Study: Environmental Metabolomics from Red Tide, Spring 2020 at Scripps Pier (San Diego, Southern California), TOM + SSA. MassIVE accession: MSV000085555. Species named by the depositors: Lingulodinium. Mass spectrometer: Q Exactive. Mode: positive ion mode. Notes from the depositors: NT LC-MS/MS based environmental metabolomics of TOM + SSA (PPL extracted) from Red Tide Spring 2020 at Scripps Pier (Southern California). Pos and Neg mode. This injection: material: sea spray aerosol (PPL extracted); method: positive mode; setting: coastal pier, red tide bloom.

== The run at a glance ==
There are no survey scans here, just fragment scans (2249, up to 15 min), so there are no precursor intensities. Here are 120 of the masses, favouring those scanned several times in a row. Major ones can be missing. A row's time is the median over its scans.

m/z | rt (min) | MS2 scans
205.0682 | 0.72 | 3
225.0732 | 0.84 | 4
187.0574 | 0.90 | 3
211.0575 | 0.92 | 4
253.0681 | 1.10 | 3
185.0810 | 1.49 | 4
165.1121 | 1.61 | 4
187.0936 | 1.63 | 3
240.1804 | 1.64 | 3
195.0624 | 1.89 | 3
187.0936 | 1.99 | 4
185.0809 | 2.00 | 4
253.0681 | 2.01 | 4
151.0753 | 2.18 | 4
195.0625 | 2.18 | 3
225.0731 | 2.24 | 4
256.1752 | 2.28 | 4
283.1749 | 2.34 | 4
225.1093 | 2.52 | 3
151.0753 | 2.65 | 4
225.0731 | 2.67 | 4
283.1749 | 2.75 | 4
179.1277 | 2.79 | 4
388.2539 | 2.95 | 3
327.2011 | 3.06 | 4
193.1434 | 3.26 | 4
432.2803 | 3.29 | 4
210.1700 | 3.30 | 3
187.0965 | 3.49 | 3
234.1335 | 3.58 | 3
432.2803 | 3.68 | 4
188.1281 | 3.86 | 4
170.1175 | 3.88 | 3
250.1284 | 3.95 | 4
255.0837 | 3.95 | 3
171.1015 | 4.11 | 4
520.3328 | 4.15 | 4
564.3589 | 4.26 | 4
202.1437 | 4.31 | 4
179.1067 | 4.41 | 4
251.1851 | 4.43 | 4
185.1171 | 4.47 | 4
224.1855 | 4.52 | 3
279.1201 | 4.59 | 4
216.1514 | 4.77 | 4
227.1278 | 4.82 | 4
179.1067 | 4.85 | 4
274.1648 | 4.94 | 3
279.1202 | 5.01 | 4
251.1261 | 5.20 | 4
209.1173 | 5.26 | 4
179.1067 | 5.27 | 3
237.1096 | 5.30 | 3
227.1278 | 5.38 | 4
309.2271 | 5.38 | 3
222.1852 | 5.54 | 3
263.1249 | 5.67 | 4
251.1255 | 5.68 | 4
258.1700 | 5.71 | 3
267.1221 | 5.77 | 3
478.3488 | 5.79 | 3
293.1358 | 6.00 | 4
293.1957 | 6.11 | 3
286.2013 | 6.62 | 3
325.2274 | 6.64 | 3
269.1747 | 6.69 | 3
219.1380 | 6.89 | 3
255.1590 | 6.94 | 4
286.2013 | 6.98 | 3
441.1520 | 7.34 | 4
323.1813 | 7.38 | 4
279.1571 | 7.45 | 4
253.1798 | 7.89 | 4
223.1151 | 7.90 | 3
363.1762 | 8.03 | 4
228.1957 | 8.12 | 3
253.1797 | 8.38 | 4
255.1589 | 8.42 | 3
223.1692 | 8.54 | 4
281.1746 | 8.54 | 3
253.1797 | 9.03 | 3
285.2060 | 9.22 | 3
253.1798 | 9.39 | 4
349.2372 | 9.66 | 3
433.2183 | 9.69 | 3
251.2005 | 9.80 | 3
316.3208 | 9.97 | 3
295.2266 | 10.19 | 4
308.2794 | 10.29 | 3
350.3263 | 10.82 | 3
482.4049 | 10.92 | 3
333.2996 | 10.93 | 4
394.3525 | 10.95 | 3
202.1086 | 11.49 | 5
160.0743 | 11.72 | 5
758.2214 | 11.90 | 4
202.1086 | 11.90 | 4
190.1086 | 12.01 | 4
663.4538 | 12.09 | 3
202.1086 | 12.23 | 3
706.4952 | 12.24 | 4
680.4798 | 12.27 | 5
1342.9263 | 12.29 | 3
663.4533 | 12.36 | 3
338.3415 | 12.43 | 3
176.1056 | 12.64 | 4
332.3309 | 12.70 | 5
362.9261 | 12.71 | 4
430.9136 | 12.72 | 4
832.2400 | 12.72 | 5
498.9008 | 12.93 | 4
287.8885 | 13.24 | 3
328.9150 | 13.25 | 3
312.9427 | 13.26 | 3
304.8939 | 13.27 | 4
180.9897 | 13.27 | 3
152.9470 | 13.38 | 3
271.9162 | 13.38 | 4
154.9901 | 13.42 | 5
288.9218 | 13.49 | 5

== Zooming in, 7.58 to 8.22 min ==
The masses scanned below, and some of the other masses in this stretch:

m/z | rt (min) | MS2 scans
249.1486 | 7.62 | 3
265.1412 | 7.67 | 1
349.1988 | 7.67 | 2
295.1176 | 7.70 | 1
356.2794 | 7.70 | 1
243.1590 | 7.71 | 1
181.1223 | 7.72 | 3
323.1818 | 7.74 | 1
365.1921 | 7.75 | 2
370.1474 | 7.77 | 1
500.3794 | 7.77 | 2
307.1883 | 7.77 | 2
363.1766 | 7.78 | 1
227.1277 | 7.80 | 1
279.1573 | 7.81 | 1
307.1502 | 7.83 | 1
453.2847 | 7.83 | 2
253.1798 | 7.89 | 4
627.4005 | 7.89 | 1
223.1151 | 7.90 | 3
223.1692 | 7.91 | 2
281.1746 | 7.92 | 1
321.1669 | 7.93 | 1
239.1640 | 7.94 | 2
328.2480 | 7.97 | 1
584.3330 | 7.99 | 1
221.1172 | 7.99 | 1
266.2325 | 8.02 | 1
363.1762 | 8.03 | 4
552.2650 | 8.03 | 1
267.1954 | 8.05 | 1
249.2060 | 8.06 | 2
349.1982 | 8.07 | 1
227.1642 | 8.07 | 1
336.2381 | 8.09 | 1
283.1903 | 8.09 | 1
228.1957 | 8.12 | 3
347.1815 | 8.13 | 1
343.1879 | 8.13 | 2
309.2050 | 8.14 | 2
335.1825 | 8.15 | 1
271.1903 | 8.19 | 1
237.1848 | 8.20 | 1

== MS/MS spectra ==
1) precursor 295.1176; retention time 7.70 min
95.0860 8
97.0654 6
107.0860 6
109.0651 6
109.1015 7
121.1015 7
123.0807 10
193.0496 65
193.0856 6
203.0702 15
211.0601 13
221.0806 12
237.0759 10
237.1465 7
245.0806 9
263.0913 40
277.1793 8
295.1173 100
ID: Ion formula probably C15H19O6+. Estimated probability 0.88.
Peak assignments:
- 95.0860: C7H11+
- 97.0654: C6H9O+ (loss of C9H10O5)
- 107.0860: C8H11+ (loss of C7H8O6)
- 109.0651: C7H9O+ (loss of C8H10O5)
- 109.1015: C8H13+ (loss of C7H6O6)
- 193.0496: C10H9O4+ (loss of C5H10O2)
- 193.0856: C11H13O3+ (loss of C4H6O3)
- 203.0702: C12H11O3+ (loss of C3H8O3)
- 211.0601: C10H11O5+ (loss of C5H8O)
- 221.0806: C12H13O4+ (loss of C3H6O2)
- 237.0759: C12H13O5+ (loss of C3H6O)
- 245.0806: C14H13O4+
- 263.0913: C14H15O5+ (loss of CH4O)
- 295.1173: C15H19O6+ (precursor)

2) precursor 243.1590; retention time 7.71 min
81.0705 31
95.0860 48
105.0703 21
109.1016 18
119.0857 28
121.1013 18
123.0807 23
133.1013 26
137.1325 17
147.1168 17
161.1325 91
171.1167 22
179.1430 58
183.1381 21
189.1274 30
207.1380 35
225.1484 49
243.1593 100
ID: A weak lead: FA 13:2;O2, C13H22O4, [M+H]+. Estimated probability 0.51.
Peak assignments:
- 81.0705: C6H9+ (loss of C7H14O4)
- 95.0860: C7H11+ (loss of C6H12O4)
- 105.0703: C8H9+
- 109.1016: C8H13+ (loss of C5H10O4)
- 119.0857: C9H11+
- 137.1325: C10H17+ (loss of C3H6O4)
- 147.1168: C11H15+
- 161.1325: C12H17+
- 171.1167: C13H15+
- 179.1430: C12H19O+ (loss of CH2O2 + H2O)
- 183.1381: C11H19O2+ (loss of C2H4O2)
- 189.1274: C13H17O+ (loss of 3 H2O)
- 207.1380: C13H19O2+ (loss of 2 H2O)
- 225.1484: C13H21O3+ (loss of H2O)
- 243.1593: C13H23O4+ (precursor)

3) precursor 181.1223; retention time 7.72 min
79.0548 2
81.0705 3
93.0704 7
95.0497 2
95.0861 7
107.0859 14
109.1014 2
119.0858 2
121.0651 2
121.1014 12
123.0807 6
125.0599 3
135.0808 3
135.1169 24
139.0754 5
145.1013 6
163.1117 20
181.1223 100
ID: Level 2: Dihydroactinidiolide | C11H16O2 | [M+H]+ | CC1(C)CCCC2(C)OC(=O)C=C12. (Organoheterocyclic compounds > Benzofurans).
Peak assignments:
- 79.0548: C6H7+ (loss of C5H10O2)
- 81.0705: C6H9+ (loss of C5H8O2)
- 93.0704: C7H9+ (loss of C4H8O2)
- 95.0861: C7H11+ (loss of C4H6O2)
- 107.0859: C8H11+ (loss of C3H6O2)
- 109.1014: C8H13+ (loss of C3H4O2)
- 119.0858: C9H11+ (loss of C2H6O2)
- 121.0651: C8H9O+ (loss of C3H8O)
- 125.0599: C7H9O2+ (loss of C4H8)
- 135.1169: C10H15+ (loss of CH2O2)
- 139.0754: C8H11O2+ (loss of C3H6)
- 145.1013: C11H13+ (loss of 2 H2O)
- 163.1117: C11H15O+ (loss of H2O)
- 181.1223: C11H17O2+ (precursor)

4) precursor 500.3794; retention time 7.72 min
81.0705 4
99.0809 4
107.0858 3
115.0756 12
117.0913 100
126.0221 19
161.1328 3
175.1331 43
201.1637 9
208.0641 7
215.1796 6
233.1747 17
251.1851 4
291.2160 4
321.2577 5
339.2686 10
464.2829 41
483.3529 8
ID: Likely PPG (8), CC(O)COC(C)COC(C)COC(C)COC(C)COC(C)COC(C)COC(C)CO or a close isomer (C24H50O9, [M+NH4]+). Estimated probability 0.82. Likely class: Organooxygen compounds.
Chance of each structure for C24H50O9 [M+NH4]+:
- PPG (8), CC(O)COC(C)COC(C)COC(C)COC(C)COC(C)COC(C)COC(C)CO: 0.21
- something else: 0.79
Peak assignments:
- 81.0705: C6H9+
- 115.0756: C6H11O2+
- 117.0913: C6H13O2+
- 175.1331: C9H19O3+
- 201.1637: C15H21+
- 215.1796: C16H23+
- 233.1747: C12H25O4+
- 483.3529: C24H51O9+ (loss of NH3)

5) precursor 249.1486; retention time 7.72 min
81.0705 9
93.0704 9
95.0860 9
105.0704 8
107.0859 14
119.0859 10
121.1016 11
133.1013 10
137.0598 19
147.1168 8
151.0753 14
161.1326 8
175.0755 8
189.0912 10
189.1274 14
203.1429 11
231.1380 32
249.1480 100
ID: Ion formula C15H21O3+; adduct and structure open. Estimated probability 1.00.
Peak assignments:
- 81.0705: C6H9+ (loss of C9H12O3)
- 93.0704: C7H9+ (loss of C8H12O3)
- 95.0860: C7H11+ (loss of C8H10O3)
- 105.0704: C8H9+ (loss of C7H12O3)
- 107.0859: C8H11+ (loss of C7H10O3)
- 119.0859: C9H11+ (loss of C6H10O3)
- 137.0598: C8H9O2+ (loss of C7H12O)
- 147.1168: C11H15+ (loss of C4H6O3)
- 151.0753: C9H11O2+ (loss of C6H10O)
- 161.1326: C12H17+ (loss of C3H4O3)
- 175.0755: C11H11O2+ (loss of C4H10O)
- 189.0912: C12H13O2+ (loss of C3H8O)
- 189.1274: C13H17O+ (loss of C2H4O2)
- 203.1429: C14H19O+ (loss of CH2O2)
- 231.1380: C15H19O2+ (loss of H2O)
- 249.1480: C15H21O3+ (precursor)

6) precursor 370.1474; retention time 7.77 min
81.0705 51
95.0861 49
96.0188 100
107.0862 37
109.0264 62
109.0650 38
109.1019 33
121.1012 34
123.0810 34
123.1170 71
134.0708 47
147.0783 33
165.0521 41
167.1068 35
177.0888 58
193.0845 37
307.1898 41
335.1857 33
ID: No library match. Ranked ion formulas (unconfirmed): C15H25NNaO8+ 0.16. Low-mass fragments fit 123.1170 C9H15+, 109.1019 C8H13+, 109.0650 C7H9O+, 95.0861 C7H11+, 81.0705 C6H9+.

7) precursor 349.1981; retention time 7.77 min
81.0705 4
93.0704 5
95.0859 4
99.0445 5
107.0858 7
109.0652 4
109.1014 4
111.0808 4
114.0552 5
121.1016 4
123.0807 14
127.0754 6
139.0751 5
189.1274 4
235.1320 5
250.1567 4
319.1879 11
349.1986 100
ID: Ion formula probably C18H30NaO5+. The call may need more than this one scan. Estimated probability 0.59.
Peak assignments:
- 81.0705: C6H9+
- 93.0704: C7H9+
- 95.0859: C7H11+
- 99.0445: C5H7O2+
- 107.0858: C8H11+
- 109.0652: C7H9O+
- 109.1014: C8H13+
- 111.0808: C7H11O+
- 127.0754: C7H11O2+
- 139.0751: C8H11O2+
- 189.1274: C13H17O+
- 250.1567: C15H22O3+•
- 319.1879: C17H28NaO4+ (loss of CH2O)
- 349.1986: C18H30NaO5+ (precursor)

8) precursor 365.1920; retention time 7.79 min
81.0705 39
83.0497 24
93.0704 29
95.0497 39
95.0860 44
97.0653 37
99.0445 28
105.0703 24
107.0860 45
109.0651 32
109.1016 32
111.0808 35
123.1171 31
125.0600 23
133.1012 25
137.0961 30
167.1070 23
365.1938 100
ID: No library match. No confident formula. Low-mass fragments fit 167.1070 C10H15O2+, 137.0961 C9H13O+, 125.0600 C7H9O2+, 123.1171 C9H15+, 111.0808 C7H11O+, 109.1016 C8H13+, 109.0651 C7H9O+, 107.0860 C8H11+, 105.0703 C8H9+, 99.0445 C5H7O2+, 97.0653 C6H9O+, 95.0860 C7H11+, 95.0497 C6H7O+, 93.0704 C7H9+, 83.0497 C5H7O+.

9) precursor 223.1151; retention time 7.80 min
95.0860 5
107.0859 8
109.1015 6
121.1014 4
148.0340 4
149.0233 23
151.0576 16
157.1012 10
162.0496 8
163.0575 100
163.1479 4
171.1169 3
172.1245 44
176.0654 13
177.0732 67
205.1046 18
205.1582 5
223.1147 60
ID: Ion formula C13H19OS+; adduct and structure open. Estimated probability 1.00. Likely class: Thiophenols.
Peak assignments:
- 95.0860: C7H11+ (loss of C6H8OS)
- 107.0859: C8H11+ (loss of C5H8OS)
- 109.1015: C8H13+ (loss of C5H6OS)
- 151.0576: C9H11S+ (loss of C4H8O)
- 157.1012: C12H13+
- 163.0575: C10H11S+ (loss of C3H8O)
- 172.1245: C13H16+•
- 176.0654: C11H12S+•
- 177.0732: C11H13S+ (loss of C2H6O)
- 205.1046: C13H17S+ (loss of H2O)
- 223.1147: C13H19OS+ (precursor)

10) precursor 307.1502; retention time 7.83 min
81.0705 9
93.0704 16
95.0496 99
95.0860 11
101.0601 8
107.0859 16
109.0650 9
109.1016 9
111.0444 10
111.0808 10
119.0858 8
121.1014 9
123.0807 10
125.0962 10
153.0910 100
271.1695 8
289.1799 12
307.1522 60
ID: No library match. Ranked ion formulas (unconfirmed): C12H23N2O7+ 0.42. Low-mass fragments fit 125.0962 C8H13O+, 119.0858 C9H11+, 111.0808 C7H11O+, 111.0444 C6H7O2+, 109.1016 C8H13+, 109.0650 C7H9O+, 107.0859 C8H11+, 101.0601 C5H9O2+, 95.0860 C7H11+, 95.0496 C6H7O+, 93.0704 C7H9+, 81.0705 C6H9+.

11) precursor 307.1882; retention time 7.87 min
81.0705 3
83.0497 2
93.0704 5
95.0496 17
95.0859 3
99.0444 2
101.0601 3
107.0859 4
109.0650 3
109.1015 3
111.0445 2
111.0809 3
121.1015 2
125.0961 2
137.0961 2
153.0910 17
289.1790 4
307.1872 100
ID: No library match. Ranked ion formulas (unconfirmed): C16H28NaO4+ 0.23. Mass differences fit H2O to 289.1790. Low-mass fragments fit 137.0961 C9H13O+, 125.0961 C8H13O+, 111.0809 C7H11O+, 111.0445 C6H7O2+, 109.1015 C8H13+, 109.0650 C7H9O+, 107.0859 C8H11+, 101.0601 C5H9O2+, 99.0444 C5H7O2+, 95.0859 C7H11+, 95.0496 C6H7O+, 93.0704 C7H9+, 83.0497 C5H7O+, 81.0705 C6H9+.

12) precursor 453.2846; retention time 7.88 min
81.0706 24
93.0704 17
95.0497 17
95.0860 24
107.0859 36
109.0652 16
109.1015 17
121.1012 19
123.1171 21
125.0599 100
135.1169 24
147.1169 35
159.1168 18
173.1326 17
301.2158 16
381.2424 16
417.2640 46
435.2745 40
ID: Ion formula C25H41O7+; adduct and structure open. Estimated probability 0.96.
Peak assignments:
- 81.0706: C6H9+
- 93.0704: C7H9+
- 95.0497: C6H7O+
- 95.0860: C7H11+
- 107.0859: C8H11+
- 109.0652: C7H9O+
- 109.1015: C8H13+
- 123.1171: C9H15+
- 125.0599: C7H9O2+
- 135.1169: C10H15+
- 147.1169: C11H15+
- 159.1168: C12H15+
- 173.1326: C13H17+
- 301.2158: C20H29O2+ (loss of C5H12O5)
- 381.2424: C25H33O3+
- 417.2640: C25H37O5+ (loss of 2 H2O)
- 435.2745: C25H39O6+ (loss of H2O)

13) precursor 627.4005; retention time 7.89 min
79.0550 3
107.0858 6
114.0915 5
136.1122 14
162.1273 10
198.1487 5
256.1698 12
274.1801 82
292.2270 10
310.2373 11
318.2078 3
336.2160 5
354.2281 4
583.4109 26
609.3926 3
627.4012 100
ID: Ion C36H55N2O7+, likely [M+H]+ of C36H54N2O7; structure open. Estimated probability 0.86.
Peak assignments:
- 107.0858: C8H11+
- 114.0915: C6H12NO+
- 136.1122: C9H14N+
- 162.1273: C11H16N+
- 198.1487: C11H20NO2+
- 256.1698: C17H22NO+
- 274.1801: C17H24NO2+
- 292.2270: C18H30NO2+
- 310.2373: C18H32NO3+
- 354.2281: C19H32NO5+
- 583.4109: C35H55N2O5+ (loss of CO2)
- 627.4012: C36H55N2O7+ (precursor)

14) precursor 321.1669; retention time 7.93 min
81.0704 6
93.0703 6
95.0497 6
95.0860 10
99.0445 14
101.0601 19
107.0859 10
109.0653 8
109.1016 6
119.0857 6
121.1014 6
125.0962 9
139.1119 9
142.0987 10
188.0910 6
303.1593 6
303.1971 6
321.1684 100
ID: Ion C16H26NaO5+, likely [M+Na]+ of C16H26O5; structure open. Estimated probability 0.80.
Peak assignments:
- 81.0704: C6H9+
- 93.0703: C7H9+
- 95.0497: C6H7O+
- 95.0860: C7H11+
- 99.0445: C5H7O2+
- 101.0601: C5H9O2+
- 107.0859: C8H11+
- 109.0653: C7H9O+
- 109.1016: C8H13+
- 119.0857: C9H11+
- 125.0962: C8H13O+ (loss of C8H13NaO4)
- 139.1119: C9H15O+ (loss of C7H11NaO4)
- 321.1684: C16H26NaO5+ (precursor)

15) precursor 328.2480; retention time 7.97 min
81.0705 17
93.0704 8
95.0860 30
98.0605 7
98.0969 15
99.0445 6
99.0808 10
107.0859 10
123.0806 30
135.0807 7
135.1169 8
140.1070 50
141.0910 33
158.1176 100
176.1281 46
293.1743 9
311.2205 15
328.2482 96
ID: [M+H]+ of C18H33NO4; a weak lead is CC(C)CC1NC(=O)CCCCCCCC(C)OC(=O)CC1O or something close to it. Estimated probability 0.53.
Peak assignments:
- 81.0705: C6H9+
- 93.0704: C7H9+
- 95.0860: C7H11+
- 98.0605: C5H8NO+
- 98.0969: C6H12N+
- 99.0445: C5H7O2+
- 99.0808: C6H11O+
- 107.0859: C8H11+
- 135.1169: C10H15+ (loss of C8H19NO4)
- 140.1070: C8H14NO+ (loss of C10H20O3)
- 141.0910: C8H13O2+ (loss of C10H21NO2)
- 158.1176: C8H16NO2+ (loss of C10H18O2)
- 176.1281: C8H18NO3+ (loss of C10H16O)
- 328.2482: C18H34NO4+ (precursor)

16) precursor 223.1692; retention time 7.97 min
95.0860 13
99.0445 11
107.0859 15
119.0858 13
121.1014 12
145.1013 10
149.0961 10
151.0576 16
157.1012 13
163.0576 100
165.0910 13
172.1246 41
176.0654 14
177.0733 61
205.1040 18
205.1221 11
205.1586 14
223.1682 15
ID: Ion C14H23O2+, likely [M+H]+ of C14H22O2; structure open.

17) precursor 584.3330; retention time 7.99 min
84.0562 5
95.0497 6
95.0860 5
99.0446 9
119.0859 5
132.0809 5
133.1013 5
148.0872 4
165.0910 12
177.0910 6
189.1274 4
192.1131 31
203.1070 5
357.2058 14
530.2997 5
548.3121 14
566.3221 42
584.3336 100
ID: Ion formula C32H46N3O7+; adduct and structure open. Estimated probability 0.93.
Chance of each structure for C32H45N3O7 [M+H]+:
- CCNC(CCC1=CCNC(N)=C1)COc1cc(C2CC(O)CC(CCc3ccc(O)c(OC)c3)O2)cc(OC)c1O: 0.10
- something else: 0.90
Peak assignments:
- 84.0562: C3H6N3+
- 95.0497: C6H7O+
- 95.0860: C7H11+
- 99.0446: C5H7O2+
- 119.0859: C9H11+
- 132.0809: C9H10N+
- 148.0872: C8H10N3+
- 165.0910: C10H13O2+
- 177.0910: C11H13O2+
- 189.1274: C13H17O+
- 192.1131: C10H14N3O+
- 203.1070: C13H15O2+
- 530.2997: C29H42N2O7+•
- 548.3121: C32H42N3O5+ (loss of 2 H2O)
- 566.3221: C32H44N3O6+ (loss of H2O)
- 584.3336: C32H46N3O7+ (precursor)

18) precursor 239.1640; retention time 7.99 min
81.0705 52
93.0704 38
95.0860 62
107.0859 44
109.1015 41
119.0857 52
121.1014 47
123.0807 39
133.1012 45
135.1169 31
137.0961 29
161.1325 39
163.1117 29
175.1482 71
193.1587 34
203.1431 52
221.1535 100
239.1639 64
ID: Ion formula C14H23O3+; adduct and structure open. Estimated probability 0.99.
Peak assignments:
- 81.0705: C6H9+ (loss of C8H14O3)
- 93.0704: C7H9+ (loss of C7H14O3)
- 95.0860: C7H11+ (loss of C7H12O3)
- 107.0859: C8H11+ (loss of C6H12O3)
- 109.1015: C8H13+ (loss of C6H10O3)
- 119.0857: C9H11+ (loss of C5H12O3)
- 135.1169: C10H15+ (loss of C4H8O3)
- 137.0961: C9H13O+ (loss of C5H10O2)
- 161.1325: C12H17+ (loss of C2H6O3)
- 163.1117: C11H15O+ (loss of C3H8O2)
- 175.1482: C13H19+ (loss of CH2O2 + H2O)
- 193.1587: C13H21O+ (loss of CH2O2)
- 203.1431: C14H19O+ (loss of 2 H2O)
- 221.1535: C14H21O2+ (loss of H2O)
- 239.1639: C14H23O3+ (precursor)

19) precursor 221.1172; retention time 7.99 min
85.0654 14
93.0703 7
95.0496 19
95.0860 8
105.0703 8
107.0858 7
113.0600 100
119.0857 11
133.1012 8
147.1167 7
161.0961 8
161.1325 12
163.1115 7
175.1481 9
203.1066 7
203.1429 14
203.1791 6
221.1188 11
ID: Ion formula C13H17O3+; adduct and structure open. Estimated probability 1.00.
Peak assignments:
- 85.0654: C5H9O+ (loss of C8H8O2)
- 93.0703: C7H9+ (loss of C6H8O3)
- 95.0496: C6H7O+ (loss of C7H10O2)
- 95.0860: C7H11+ (loss of C6H6O3)
- 105.0703: C8H9+ (loss of C5H8O3)
- 107.0858: C8H11+ (loss of C5H6O3)
- 113.0600: C6H9O2+ (loss of C7H8O)
- 119.0857: C9H11+ (loss of C4H6O3)
- 147.1167: C11H15+ (loss of C2H2O3)
- 161.0961: C11H13O+ (loss of C2H4O2)
- 163.1115: C11H15O+ (loss of C2H2O2)
- 203.1066: C13H15O2+ (loss of H2O)
- 221.1188: C13H17O3+ (precursor)

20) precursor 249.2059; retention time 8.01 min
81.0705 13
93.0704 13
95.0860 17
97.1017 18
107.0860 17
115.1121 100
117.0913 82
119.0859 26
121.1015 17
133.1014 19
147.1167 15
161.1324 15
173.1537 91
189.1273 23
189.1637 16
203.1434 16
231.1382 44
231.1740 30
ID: Ion C13H29O4+, likely [M+H]+ of C13H28O4; structure open. Estimated probability 0.96.
Peak assignments:
- 81.0705: C6H9+
- 93.0704: C7H9+
- 95.0860: C7H11+
- 97.1017: C7H13+
- 107.0860: C8H11+
- 115.1121: C7H15O+ (loss of C6H14O3)
- 117.0913: C6H13O2+ (loss of C7H16O2)
- 119.0859: C9H11+
- 147.1167: C11H15+
- 161.1324: C12H17+
- 173.1537: C10H21O2+ (loss of C3H8O2)

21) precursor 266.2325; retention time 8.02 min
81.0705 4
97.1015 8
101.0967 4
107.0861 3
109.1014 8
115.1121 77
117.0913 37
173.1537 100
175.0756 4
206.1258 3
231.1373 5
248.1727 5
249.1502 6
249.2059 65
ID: Appears at about the same time as scan 20, and the two masses fit one molecule, C13H28O4, as [M+H]+ there and [M+NH4]+ here. Tentatively Tri(propylene glycol) butyl ether, CCCCOCC(C)OCC(C)OCC(C)O (C13H28O4, [M+NH4]+). Estimated probability 0.69. Likely class: Organooxygen compounds.
Chance of each structure for C13H28O4 [M+NH4]+:
- Tri(propylene glycol) butyl ether, CCCCOCC(C)OCC(C)OCC(C)O: 0.69
- 3-[3-(3-butoxypropoxy)propoxy]propan-1-ol, CCCCOCCCOCCCOCCCO: 0.08
- something else: 0.23
Peak assignments:
- 97.1015: C7H13+
- 109.1014: C8H13+
- 115.1121: C7H15O+
- 117.0913: C6H13O2+
- 173.1537: C10H21O2+
- 249.2059: C13H29O4+ (loss of NH3)

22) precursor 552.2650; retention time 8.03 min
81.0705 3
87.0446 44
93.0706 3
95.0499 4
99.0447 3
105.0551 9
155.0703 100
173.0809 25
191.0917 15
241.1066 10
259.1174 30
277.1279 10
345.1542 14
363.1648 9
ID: Likely CC(O)CC(=O)OC(C)CC(=O)OC(C)CC(=O)OC(C)CC(=O)OC(C)CC(=O)OC(C)CC(=O)O (C24H38O13, [M+NH4]+). Estimated probability 0.75. Likely class: Carboxylic acids and derivatives.
Chance of each structure for C24H38O13 [M+NH4]+:
- CC(O)CC(=O)OC(C)CC(=O)OC(C)CC(=O)OC(C)CC(=O)OC(C)CC(=O)OC(C)CC(=O)O: 0.75
- something else: 0.25
Peak assignments:
- 87.0446: C4H7O2+
- 105.0551: C4H9O3+
- 155.0703: C8H11O3+
- 173.0809: C8H13O4+
- 191.0917: C8H15O5+
- 241.1066: C12H17O5+
- 259.1174: C12H19O6+
- 277.1279: C12H21O7+
- 345.1542: C16H25O8+
- 363.1648: C16H27O9+ (loss of C8H15NO4)

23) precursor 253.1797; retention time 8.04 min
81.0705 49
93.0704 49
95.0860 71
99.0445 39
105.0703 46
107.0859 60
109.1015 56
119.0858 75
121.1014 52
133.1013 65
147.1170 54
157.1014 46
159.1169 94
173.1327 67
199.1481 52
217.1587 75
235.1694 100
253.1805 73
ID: Ion C15H25O3+, likely [M+H]+ of C15H24O3; structure open. Estimated probability 0.83.
Peak assignments:
- 81.0705: C6H9+ (loss of C9H16O3)
- 93.0704: C7H9+ (loss of C8H16O3)
- 95.0860: C7H11+ (loss of C8H14O3)
- 99.0445: C5H7O2+ (loss of C10H18O)
- 105.0703: C8H9+ (loss of C7H16O3)
- 107.0859: C8H11+ (loss of C7H14O3)
- 109.1015: C8H13+ (loss of C7H12O3)
- 119.0858: C9H11+ (loss of C6H14O3)
- 147.1170: C11H15+ (loss of C4H10O3)
- 157.1014: C12H13+
- 159.1169: C12H15+
- 173.1327: C13H17+
- 199.1481: C15H19+ (loss of 3 H2O)
- 217.1587: C15H21O+ (loss of 2 H2O)
- 235.1694: C15H23O2+ (loss of H2O)
- 253.1805: C15H25O3+ (precursor)

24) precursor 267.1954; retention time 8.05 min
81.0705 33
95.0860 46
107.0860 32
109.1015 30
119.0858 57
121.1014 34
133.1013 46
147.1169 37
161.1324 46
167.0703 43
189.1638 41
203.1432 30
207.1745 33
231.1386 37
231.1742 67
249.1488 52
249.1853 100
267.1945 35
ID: Ion C16H27O3+, likely [M+H]+ of C16H26O3; structure open. Estimated probability 0.84.
Peak assignments:
- 81.0705: C6H9+ (loss of C10H18O3)
- 95.0860: C7H11+ (loss of C9H16O3)
- 107.0860: C8H11+ (loss of C8H16O3)
- 109.1015: C8H13+ (loss of C8H14O3)
- 119.0858: C9H11+ (loss of C7H16O3)
- 147.1169: C11H15+ (loss of C5H12O3)
- 161.1324: C12H17+ (loss of C4H10O3)
- 167.0703: C9H11O3+ (loss of C7H16)
- 189.1638: C14H21+ (loss of C2H6O3)
- 203.1432: C14H19O+
- 207.1745: C14H23O+ (loss of C2H4O2)
- 231.1742: C16H23O+ (loss of 2 H2O)
- 249.1853: C16H25O2+ (loss of H2O)
- 267.1945: C16H27O3+ (precursor)

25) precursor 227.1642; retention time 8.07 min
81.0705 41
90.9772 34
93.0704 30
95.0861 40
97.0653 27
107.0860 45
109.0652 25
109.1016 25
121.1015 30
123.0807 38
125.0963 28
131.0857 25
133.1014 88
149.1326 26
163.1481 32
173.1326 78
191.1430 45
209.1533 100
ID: Ion C13H23O3+, likely [M+H]+ of C13H22O3; structure open. Estimated probability 0.88.
Chance of each structure for C13H22O3 [M+H]+:
- tridecane-2,7,12-trione, CC(=O)CCCCC(=O)CCCCC(C)=O: 0.18
- something else: 0.82
Peak assignments:
- 81.0705: C6H9+ (loss of C7H14O3)
- 93.0704: C7H9+ (loss of C6H14O3)
- 95.0861: C7H11+ (loss of C6H12O3)
- 97.0653: C6H9O+ (loss of C7H14O2)
- 107.0860: C8H11+ (loss of C5H12O3)
- 109.0652: C7H9O+ (loss of C6H14O2)
- 109.1016: C8H13+ (loss of C5H10O3)
- 125.0963: C8H13O+ (loss of C5H10O2)
- 131.0857: C10H11+
- 149.1326: C11H17+ (loss of C2H6O3)
- 163.1481: C12H19+ (loss of CH2O2 + H2O)
- 173.1326: C13H17+ (loss of 3 H2O)
- 191.1430: C13H19O+ (loss of 2 H2O)
- 209.1533: C13H21O2+ (loss of H2O)

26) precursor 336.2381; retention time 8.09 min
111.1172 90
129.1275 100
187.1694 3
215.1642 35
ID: Ion C16H34NO6+, likely [M+NH4]+ of C16H30O6; structure open. Estimated probability 0.99.
Peak assignments:
- 111.1172: C8H15+
- 129.1275: C8H17O+
- 215.1642: C12H23O3+ (loss of C4H11NO3)

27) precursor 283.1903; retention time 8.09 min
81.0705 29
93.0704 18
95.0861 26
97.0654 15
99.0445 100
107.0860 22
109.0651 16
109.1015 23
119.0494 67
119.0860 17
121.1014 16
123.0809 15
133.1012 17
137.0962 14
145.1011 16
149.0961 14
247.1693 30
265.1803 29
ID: Ion C16H27O4+, likely [M+H]+ of C16H26O4; structure open. Estimated probability 0.81.
Peak assignments:
- 81.0705: C6H9+
- 93.0704: C7H9+ (loss of C9H18O4)
- 95.0861: C7H11+ (loss of C9H16O4)
- 97.0654: C6H9O+ (loss of C10H18O3)
- 99.0445: C5H7O2+ (loss of C11H20O2)
- 107.0860: C8H11+ (loss of C8H16O4)
- 109.0651: C7H9O+ (loss of C9H18O3)
- 109.1015: C8H13+ (loss of C8H14O4)
- 119.0494: C8H7O+
- 119.0860: C9H11+ (loss of C7H16O4)
- 137.0962: C9H13O+ (loss of C7H14O3)
- 145.1011: C11H13+
- 149.0961: C10H13O+ (loss of C6H14O3)
- 247.1693: C16H23O2+ (loss of 2 H2O)
- 265.1803: C16H25O3+ (loss of H2O)

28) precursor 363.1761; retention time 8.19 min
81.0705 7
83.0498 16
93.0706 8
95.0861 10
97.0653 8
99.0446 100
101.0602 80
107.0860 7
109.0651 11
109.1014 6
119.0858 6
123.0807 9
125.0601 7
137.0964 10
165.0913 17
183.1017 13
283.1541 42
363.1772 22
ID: Comes out with scan 26, and the two masses fit one molecule, C16H30O6, as [M+NH4]+ there and [M+2Na-H]+ here. From this scan alone: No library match. No confident formula. Low-mass fragments fit 165.0913 C10H13O2+, 137.0964 C9H13O+, 125.0601 C7H9O2+, 119.0858 C9H11+, 109.1014 C8H13+, 109.0651 C7H9O+, 107.0860 C8H11+, 101.0602 C5H9O2+, 99.0446 C5H7O2+, 97.0653 C6H9O+, 95.0861 C7H11+, 83.0498 C5H7O+, 81.0705 C6H9+.

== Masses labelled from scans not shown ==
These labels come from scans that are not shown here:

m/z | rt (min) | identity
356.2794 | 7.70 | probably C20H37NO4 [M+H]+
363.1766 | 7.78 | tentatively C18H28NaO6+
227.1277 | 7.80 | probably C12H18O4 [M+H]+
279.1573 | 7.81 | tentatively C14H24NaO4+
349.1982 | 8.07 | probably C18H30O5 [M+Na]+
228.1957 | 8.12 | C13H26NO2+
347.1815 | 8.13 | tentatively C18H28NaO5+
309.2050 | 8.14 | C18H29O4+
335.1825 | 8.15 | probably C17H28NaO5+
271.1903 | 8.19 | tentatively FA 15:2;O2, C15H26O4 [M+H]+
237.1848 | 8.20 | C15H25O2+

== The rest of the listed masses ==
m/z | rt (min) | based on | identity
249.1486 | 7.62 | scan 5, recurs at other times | C15H21O3+ (perhaps background, or a peak's tail)
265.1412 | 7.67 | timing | probably [M+Na]+ of the molecule that gives 243.1590 (tentatively FA 13:2;O2)
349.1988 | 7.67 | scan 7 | tentatively C18H30NaO5+
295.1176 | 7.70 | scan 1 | tentatively C15H19O6+
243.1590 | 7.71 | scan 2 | tentatively FA 13:2;O2, C13H22O4 [M+H]+
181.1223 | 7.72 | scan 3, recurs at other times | putatively Dihydroactinidiolide, C11H16O2 [M+H]+ (perhaps background, or a peak's tail)
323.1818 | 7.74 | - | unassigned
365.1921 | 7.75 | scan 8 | unassigned
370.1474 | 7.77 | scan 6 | unassigned
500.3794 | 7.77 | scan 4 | likely PPG (8) or an isomer, C24H50O9 [M+NH4]+, usually a lab contaminant
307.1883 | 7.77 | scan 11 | unassigned
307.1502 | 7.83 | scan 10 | unassigned
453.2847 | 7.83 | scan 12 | C25H41O7+
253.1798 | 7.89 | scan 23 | probably C15H24O3 [M+H]+
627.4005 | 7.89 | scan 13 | probably C36H54N2O7 [M+H]+
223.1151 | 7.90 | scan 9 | C13H19OS+
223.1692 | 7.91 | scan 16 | probably C14H22O2 [M+H]+
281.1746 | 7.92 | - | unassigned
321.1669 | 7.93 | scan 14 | probably C16H26O5 [M+Na]+
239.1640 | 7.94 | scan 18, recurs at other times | C14H23O3+ (perhaps background, or a peak's tail)
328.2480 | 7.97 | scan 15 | tentatively CC(C)CC1NC(=O)CCCCCCCC(C)OC(=O)CC1O or an isomer, C18H33NO4 [M+H]+
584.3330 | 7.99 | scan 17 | C32H46N3O7+
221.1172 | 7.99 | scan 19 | C13H17O3+
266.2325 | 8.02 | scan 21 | tentatively Tri(propylene glycol) butyl ether, C13H28O4 [M+NH4]+, usually a lab contaminant
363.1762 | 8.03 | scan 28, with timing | probably [M+2Na-H]+ of the molecule that gives 336.2381 (C16H30O6)
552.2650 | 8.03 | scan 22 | likely CC(O)CC(=O)OC(C)CC(=O)OC(C)CC(=O)OC(C)CC(=O)OC(C)CC(=O)OC(C)CC(=O)O, C24H38O13 [M+NH4]+, usually a lab contaminant
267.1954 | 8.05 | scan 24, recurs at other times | probably C16H26O3 [M+H]+ (perhaps background, or a peak's tail)
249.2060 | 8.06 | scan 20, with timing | probably [M+H]+ of the molecule that gives 266.2325 (tentatively Tri(propylene glycol) butyl ether), usually a lab contaminant
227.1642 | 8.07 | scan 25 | probably C13H22O3 [M+H]+
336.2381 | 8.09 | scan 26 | probably C16H30O6 [M+NH4]+
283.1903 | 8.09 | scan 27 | probably C16H26O4 [M+H]+
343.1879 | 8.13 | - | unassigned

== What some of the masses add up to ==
- At 7.71 min, 2 masses probably come from one molecule, tentatively FA 13:2;O2 (C13H22O4): 243.1590 [M+H]+ and 265.1412 [M+Na]+.
- At 8.02 min, 2 masses probably come from one molecule, tentatively Tri(propylene glycol) butyl ether (C13H28O4), usually a lab contaminant: 266.2325 [M+NH4]+ and 249.2060 [M+H]+.
- At 8.09 min, 2 masses probably come from one molecule, C16H30O6: 336.2381 [M+NH4]+ and 363.1762 [M+2Na-H]+.